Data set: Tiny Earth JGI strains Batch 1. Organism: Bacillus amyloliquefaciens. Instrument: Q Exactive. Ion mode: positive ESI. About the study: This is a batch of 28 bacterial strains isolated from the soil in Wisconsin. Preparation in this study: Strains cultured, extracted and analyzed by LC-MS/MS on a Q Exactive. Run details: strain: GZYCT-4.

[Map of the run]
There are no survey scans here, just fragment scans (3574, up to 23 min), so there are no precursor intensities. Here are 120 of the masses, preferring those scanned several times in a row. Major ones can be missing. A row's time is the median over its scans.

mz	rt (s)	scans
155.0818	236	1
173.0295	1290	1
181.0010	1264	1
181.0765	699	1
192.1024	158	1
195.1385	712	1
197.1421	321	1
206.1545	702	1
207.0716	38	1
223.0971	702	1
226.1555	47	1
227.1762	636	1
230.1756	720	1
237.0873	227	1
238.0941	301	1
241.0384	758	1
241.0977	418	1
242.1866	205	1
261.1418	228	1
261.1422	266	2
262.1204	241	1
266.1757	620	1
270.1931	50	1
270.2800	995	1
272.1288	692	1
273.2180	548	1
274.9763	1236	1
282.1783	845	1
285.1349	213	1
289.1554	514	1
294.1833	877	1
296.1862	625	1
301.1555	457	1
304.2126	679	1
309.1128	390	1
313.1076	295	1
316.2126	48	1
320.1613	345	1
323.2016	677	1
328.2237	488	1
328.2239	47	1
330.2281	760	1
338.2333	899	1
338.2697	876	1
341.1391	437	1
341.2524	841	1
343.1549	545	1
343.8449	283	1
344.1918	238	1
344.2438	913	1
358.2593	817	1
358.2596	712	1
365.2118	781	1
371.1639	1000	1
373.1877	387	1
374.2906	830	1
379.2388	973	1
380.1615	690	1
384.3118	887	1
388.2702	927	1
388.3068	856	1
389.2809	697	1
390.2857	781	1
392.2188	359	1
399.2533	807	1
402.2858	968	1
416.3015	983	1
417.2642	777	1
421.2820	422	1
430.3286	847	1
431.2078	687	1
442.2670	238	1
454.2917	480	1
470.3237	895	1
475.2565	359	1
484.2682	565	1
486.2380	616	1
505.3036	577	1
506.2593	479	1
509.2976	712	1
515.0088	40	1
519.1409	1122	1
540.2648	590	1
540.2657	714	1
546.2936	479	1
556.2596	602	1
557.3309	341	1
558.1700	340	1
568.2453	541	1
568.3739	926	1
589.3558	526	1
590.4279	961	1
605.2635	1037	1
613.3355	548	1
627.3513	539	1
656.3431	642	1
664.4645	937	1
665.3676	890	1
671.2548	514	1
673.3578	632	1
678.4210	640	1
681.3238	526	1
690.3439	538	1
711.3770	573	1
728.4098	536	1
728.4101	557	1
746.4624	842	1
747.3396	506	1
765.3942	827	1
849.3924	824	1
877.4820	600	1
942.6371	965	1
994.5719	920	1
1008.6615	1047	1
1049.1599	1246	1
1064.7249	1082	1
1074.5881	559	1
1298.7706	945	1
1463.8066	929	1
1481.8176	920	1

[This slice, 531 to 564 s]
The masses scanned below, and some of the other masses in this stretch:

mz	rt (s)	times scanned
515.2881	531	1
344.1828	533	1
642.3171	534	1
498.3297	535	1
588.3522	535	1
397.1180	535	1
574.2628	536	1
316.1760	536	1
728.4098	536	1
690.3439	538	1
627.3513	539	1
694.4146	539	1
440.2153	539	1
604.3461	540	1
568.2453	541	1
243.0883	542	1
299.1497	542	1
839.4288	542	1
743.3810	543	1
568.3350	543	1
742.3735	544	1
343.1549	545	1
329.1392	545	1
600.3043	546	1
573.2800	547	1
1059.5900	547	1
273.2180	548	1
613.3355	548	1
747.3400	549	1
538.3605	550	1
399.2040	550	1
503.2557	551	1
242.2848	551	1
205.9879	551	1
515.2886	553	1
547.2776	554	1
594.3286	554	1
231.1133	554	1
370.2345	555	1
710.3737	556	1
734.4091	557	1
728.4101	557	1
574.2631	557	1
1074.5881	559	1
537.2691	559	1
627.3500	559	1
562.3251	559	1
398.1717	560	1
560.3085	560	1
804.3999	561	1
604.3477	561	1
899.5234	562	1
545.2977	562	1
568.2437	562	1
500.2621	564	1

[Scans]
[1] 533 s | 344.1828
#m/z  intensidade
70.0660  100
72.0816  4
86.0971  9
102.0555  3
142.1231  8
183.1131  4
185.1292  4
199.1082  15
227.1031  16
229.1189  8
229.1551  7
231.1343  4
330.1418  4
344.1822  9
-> Tentatively Pro-Glu-Val, CC(C)C(NC(=O)C(CCC(=O)O)NC(=O)C1CCCN1)C(=O)O or a related isomer (C15H25N3O6, [M+H]+). (p = 0.53).
Candidates for C15H25N3O6 [M+H]+, with the chance of each: Pro-Glu-Val, CC(C)C(NC(=O)C(CCC(=O)O)NC(=O)C1CCCN1)C(=O)O: 44%; none of these: 56%
Peak assignments: 344.1822: C15H26N3O6+ (precursor); 231.1343: C10H19N2O4+ (C5H7NO2 lost); 229.1551: C11H21N2O3+ (C4H5NO3 lost); 229.1189: C10H17N2O4+ (C5H9NO2 lost); 227.1031: C10H15N2O4+ (C5H11NO2 lost); 199.1082: C9H15N2O3+ (C6H11NO3 lost); 142.1231: C8H16NO+; 86.0971: C5H12N+; 70.0660: C4H8N+

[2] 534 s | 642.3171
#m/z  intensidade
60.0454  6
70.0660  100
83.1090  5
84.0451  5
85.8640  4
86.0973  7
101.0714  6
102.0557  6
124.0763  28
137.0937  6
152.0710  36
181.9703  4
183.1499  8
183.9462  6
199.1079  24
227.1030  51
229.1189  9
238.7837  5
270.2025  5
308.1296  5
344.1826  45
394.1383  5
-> Fragments with one fitting formula: 152.0710 C8H10NO2+, 124.0763 C7H10NO+, 102.0557 C4H8NO2+, 101.0714 C4H9N2O+, 86.0973 C5H12N+.

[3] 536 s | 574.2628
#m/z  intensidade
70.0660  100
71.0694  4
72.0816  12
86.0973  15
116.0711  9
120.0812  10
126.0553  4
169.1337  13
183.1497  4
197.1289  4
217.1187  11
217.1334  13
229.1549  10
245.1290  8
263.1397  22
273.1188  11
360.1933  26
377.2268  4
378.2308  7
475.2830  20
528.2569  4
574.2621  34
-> Fragments with one fitting formula: 169.1337 C9H17N2O+, 120.0812 C8H10N+, 116.0711 C5H10NO2+, 86.0973 C5H12N+.

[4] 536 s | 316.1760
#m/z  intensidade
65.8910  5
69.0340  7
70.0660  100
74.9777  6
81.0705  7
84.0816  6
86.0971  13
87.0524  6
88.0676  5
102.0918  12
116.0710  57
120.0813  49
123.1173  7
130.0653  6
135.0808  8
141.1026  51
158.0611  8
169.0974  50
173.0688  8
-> Best ion formula, uncertain: C15H26NO6+. Another ion of the same compound would help confirm this. (p = 0.72).
Peak assignments: 158.0611: C10H8NO+; 135.0808: C9H11O+ (C6H15NO5 lost); 123.1173: C9H15+ (C6H11NO6 lost); 81.0705: C6H9+; 69.0340: C4H5O+

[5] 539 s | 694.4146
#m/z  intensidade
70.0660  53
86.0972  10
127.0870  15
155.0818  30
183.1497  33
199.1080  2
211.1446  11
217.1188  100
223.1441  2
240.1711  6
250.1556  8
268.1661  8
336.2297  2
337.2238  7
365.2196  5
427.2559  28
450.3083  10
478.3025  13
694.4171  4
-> Best ion formula, uncertain: C33H56N7O9+. (p = 0.63).
Peak assignments: 694.4171: C33H56N7O9+ (precursor); 478.3025: C23H44NO9+; 427.2559: C20H35N4O6+; 268.1661: C13H22N3O3+; 250.1556: C13H20N3O2+; 240.1711: C12H22N3O2+; 217.1188: C9H17N2O4+; 211.1446: C11H19N2O2+; 183.1497: C10H19N2O+; 155.0818: C7H11N2O2+; 127.0870: C6H11N2O+; 86.0972: C5H12N+; 70.0660: C4H8N+

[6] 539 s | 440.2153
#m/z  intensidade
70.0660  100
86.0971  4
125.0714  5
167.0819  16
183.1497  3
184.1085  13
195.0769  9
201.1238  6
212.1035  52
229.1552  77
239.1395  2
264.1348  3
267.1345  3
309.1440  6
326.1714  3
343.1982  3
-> Fragments with one fitting formula: 167.0819 C8H11N2O2+, 125.0714 C6H9N2O+.

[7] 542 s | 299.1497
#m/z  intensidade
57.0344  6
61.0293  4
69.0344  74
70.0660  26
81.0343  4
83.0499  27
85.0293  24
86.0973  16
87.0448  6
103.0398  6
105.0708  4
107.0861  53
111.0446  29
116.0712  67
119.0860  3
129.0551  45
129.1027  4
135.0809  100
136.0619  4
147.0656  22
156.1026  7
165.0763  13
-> Fragments with one fitting formula: 165.0763 C6H13O5+, 156.1026 C8H14NO2+, 147.0656 C6H11O4+, 135.0809 C9H11O+, 129.0551 C6H9O3+, 116.0712 C5H10NO2+, 111.0446 C6H7O2+, 107.0861 C8H11+, 103.0398 C4H7O3+, 87.0448 C4H7O2+, 86.0973 C5H12N+, 83.0499 C5H7O+.

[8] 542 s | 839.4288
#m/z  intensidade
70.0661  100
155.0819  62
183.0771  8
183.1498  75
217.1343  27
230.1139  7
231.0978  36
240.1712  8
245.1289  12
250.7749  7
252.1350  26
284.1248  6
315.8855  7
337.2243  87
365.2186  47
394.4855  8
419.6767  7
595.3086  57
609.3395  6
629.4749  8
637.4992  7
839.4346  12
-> Best ion formula, uncertain: C41H59N8O11+. (p = 0.61).
Candidates for C41H58N8O11 [M+H]+, with the chance of each: CCC(C)C(NC(=O)C1CCCN1C(=O)CNC(=O)C1CCCN1C(=O)C(Cc1ccccc1)NC(=O)C1CCCN1)C(=O)N1CCCC1C(=O)NC(CC(=O)O)C(=O)O (in silico): 13%; none of these: 87%
Peak assignments: 839.4346: C41H59N8O11+ (precursor); 365.2186: C17H33O8+; 284.1248: C12H18N3O5+; 252.1350: C12H18N3O3+; 245.1289: C14H17N2O2+; 240.1712: C12H22N3O2+; 231.0978: C9H15N2O5+; 230.1139: C9H16N3O4+; 217.1343: C13H17N2O+; 183.1498: C10H19N2O+; 183.0771: C8H11N2O3+; 155.0819: C7H11N2O2+; 70.0661: C4H8N+

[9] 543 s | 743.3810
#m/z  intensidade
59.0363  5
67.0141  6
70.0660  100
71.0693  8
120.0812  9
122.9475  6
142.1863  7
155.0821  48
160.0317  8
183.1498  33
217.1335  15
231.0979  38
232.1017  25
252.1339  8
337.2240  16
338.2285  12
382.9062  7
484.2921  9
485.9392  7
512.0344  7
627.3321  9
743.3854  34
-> Fragments with one fitting formula: 155.0821 C7H11N2O2+, 120.0812 C8H10N+.

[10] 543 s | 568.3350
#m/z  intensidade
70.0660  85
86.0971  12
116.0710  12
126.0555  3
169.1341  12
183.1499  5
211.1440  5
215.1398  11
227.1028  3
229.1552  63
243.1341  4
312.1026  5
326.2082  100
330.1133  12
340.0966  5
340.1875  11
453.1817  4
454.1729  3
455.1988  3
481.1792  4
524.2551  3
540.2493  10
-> Tentatively CCC(C)C(NC(=O)C1CCCN1C(=O)C(N)CCC(=O)O)C(=O)N1CCCC1C(=O)NC(CC(C)C)C(=O)O or a related isomer (C27H45N5O8, [M+H]+). (p = 0.52). Likely class: Polypeptides.
Peak assignments: 340.1875: C16H26N3O5+; 326.2082: C16H28N3O4+; 312.1026: C21H14NO2+; 229.1552: C11H21N2O3+; 215.1398: C10H19N2O3+; 183.1499: C10H19N2O+; 169.1341: C9H17N2O+; 116.0710: C5H10NO2+; 86.0971: C5H12N+; 70.0660: C4H8N+

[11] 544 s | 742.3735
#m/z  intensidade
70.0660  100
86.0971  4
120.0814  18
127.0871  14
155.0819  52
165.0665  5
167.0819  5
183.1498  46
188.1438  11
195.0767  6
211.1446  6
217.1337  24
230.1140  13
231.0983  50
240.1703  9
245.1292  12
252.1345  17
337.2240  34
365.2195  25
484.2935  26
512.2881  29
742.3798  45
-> Fragments with one fitting formula: 167.0819 C8H11N2O2+, 155.0819 C7H11N2O2+, 127.0871 C6H11N2O+, 120.0814 C8H10N+.

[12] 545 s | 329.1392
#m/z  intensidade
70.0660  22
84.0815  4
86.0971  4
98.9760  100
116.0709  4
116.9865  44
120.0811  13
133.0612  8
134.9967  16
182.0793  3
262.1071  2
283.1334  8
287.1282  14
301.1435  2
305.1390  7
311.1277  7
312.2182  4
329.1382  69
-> Precursor loses C2H2O to 287.1282. Fragments with one fitting formula: 120.0811 C8H10N+.

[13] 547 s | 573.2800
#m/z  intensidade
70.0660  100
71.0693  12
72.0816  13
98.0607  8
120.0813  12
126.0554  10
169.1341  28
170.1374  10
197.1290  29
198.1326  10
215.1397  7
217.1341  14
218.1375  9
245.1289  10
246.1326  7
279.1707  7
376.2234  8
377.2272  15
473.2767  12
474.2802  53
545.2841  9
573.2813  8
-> Fragments with one fitting formula: 169.1341 C9H17N2O+, 126.0554 C6H8NO2+, 120.0813 C8H10N+, 98.0607 C5H8NO+.

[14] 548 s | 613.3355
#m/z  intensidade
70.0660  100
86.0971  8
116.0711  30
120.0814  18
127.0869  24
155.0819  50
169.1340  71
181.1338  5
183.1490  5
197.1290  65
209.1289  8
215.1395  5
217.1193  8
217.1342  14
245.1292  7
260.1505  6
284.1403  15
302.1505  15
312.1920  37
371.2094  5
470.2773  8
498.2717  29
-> Best ion formula, uncertain: C31H45N6O7+. (p = 0.72).
Peak assignments: 498.2717: C26H36N5O5+ (C5H9NO2 lost); 470.2773: C25H36N5O4+ (C6H9NO3 lost); 371.2094: C20H27N4O3+; 312.1920: C13H24N6O3+•; 302.1505: C16H20N3O3+; 284.1403: C16H18N3O2+; 260.1505: C12H22NO5+; 245.1292: C14H17N2O2+; 217.1342: C13H17N2O+; 217.1193: C9H17N2O4+; 215.1395: C10H19N2O3+; 209.1289: C11H17N2O2+; 197.1290: C10H17N2O2+; 183.1490: C10H19N2O+; 181.1338: C10H17N2O+; 169.1340: C9H17N2O+; 155.0819: C7H11N2O2+; 127.0869: C6H11N2O+; 120.0814: C8H10N+; 116.0711: C5H10NO2+; 86.0971: C5H12N+; 70.0660: C4H8N+

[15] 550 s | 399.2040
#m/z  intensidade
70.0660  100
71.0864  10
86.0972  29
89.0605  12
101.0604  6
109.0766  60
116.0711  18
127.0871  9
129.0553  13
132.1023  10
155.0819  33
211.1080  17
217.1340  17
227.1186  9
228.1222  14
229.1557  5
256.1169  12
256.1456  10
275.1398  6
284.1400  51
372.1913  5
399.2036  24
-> Likely formula C21H26N4O4 ([M+H]+, ion C21H27N4O4+). (p = 0.76).
Peak assignments: 399.2036: C21H27N4O4+ (precursor); 284.1400: C16H18N3O2+ (C5H9NO2 lost); 275.1398: C15H19N2O3+ (C6H8N2O lost); 256.1456: C15H18N3O+ (C6H9NO3 lost); 256.1169: C10H16N4O4+•; 229.1557: C11H21N2O3+ (C10H6N2O lost); 228.1222: C9H16N4O3+•; 227.1186: C14H15N2O+ (C7H12N2O3 lost); 217.1340: C13H17N2O+ (C8H10N2O3 lost); 211.1080: C10H15N2O3+ (C11H12N2O lost); 155.0819: C7H11N2O2+; 132.1023: C6H14NO2+; 129.0553: C6H9O3+; 127.0871: C6H11N2O+; 116.0711: C5H10NO2+; 109.0766: C6H9N2+; 101.0604: C5H9O2+; 86.0972: C5H12N+; 71.0864: C5H11+; 70.0660: C4H8N+

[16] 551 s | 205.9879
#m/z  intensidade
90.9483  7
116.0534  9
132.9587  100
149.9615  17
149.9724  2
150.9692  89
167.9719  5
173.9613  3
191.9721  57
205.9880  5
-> Reads as inorganic or metal-containing ion. (p = 0.80)

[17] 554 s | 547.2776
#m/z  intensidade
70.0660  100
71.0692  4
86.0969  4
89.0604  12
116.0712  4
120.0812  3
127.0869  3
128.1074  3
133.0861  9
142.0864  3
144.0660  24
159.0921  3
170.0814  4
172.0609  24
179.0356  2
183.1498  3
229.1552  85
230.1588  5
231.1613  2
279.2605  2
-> Fragments with one fitting formula: 144.0660 C6H10NO3+, 133.0861 C6H13O3+, 89.0604 C4H9O2+.

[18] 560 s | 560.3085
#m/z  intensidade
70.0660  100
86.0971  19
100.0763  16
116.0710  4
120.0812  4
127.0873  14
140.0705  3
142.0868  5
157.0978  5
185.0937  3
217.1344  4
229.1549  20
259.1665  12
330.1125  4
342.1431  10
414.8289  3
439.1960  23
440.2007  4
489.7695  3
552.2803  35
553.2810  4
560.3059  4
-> Likely formula C28H41N5O7 ([M+H]+, ion C28H42N5O7+). A better scan would help confirm this. (p = 0.79).
Peak assignments: 560.3059: C28H42N5O7+ (precursor); 342.1431: C13H20N5O6+; 259.1665: C12H23N2O4+; 229.1549: C11H21N2O3+; 217.1344: C13H17N2O+; 157.0978: C7H13N2O2+; 142.0868: C7H12NO2+; 127.0873: C6H11N2O+; 100.0763: C5H10NO+; 86.0971: C5H12N+; 70.0660: C4H8N+

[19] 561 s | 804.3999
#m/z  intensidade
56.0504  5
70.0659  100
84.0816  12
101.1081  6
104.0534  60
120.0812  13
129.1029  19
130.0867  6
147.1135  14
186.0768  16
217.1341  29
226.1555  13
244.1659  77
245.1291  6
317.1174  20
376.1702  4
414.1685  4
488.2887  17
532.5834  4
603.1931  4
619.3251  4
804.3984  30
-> Fragments with one fitting formula: 147.1135 C6H15N2O2+, 130.0867 C6H12NO2+, 129.1029 C6H13N2O+, 120.0812 C8H10N+, 101.1081 C5H13N2+, 84.0816 C5H10N+, 70.0659 C4H8N+.

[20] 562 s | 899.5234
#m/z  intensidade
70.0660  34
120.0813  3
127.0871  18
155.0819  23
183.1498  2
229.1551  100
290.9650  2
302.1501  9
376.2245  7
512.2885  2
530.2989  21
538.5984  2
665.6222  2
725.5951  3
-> Fragments with one fitting formula: 155.0819 C7H11N2O2+, 127.0871 C6H11N2O+.

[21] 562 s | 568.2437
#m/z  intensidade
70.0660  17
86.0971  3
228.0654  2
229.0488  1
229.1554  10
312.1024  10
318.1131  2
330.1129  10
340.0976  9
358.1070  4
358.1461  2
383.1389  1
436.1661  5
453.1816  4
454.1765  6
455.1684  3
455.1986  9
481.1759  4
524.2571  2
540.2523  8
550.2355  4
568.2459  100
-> Fragments with one fitting formula: 86.0971 C5H12N+.

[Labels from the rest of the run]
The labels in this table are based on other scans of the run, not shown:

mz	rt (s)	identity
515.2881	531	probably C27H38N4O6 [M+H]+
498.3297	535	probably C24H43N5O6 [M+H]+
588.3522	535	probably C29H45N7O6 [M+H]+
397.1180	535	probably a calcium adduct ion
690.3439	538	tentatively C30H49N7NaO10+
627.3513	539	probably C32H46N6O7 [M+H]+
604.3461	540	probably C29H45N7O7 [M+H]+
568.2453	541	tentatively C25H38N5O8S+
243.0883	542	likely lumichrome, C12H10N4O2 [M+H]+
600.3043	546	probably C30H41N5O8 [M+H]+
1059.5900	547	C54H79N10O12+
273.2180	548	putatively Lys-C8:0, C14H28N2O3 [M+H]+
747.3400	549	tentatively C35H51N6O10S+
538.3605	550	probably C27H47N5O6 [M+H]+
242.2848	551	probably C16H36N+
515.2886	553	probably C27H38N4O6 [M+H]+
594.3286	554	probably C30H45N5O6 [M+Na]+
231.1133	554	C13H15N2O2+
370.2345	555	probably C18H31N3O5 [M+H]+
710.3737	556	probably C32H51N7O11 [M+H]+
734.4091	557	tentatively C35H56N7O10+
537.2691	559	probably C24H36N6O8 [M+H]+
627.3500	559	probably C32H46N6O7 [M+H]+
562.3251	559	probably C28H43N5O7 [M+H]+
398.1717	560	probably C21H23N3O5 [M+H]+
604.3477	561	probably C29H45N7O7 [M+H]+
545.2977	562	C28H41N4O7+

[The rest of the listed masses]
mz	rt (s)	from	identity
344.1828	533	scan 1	tentatively Pro-Glu-Val or an isomer, C15H25N3O6 [M+H]+
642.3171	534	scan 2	no label
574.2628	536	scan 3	no label
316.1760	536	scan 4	tentatively C15H26NO6+
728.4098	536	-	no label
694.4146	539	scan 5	tentatively C33H56N7O9+
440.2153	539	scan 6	no label
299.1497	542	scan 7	no label
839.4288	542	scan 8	tentatively C41H59N8O11+
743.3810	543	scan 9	no label
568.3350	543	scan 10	tentatively CCC(C)C(NC(=O)C1CCCN1C(=O)C(N)CCC(=O)O)C(=O)N1CCCC1C(=O)NC(CC(C)C)C(=O)O or an isomer, C27H45N5O8 [M+H]+
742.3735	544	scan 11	no label
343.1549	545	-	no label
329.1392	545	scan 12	no label
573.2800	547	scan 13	no label
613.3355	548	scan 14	tentatively C31H45N6O7+
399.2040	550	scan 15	probably C21H26N4O4 [M+H]+
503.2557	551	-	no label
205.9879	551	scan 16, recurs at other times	probably an inorganic or metal-containing ion (perhaps background, or a peak's tail)
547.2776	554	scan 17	no label
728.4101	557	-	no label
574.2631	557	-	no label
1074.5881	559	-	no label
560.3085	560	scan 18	probably C28H41N5O7 [M+H]+
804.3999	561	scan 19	no label
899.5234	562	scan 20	no label
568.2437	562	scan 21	no label
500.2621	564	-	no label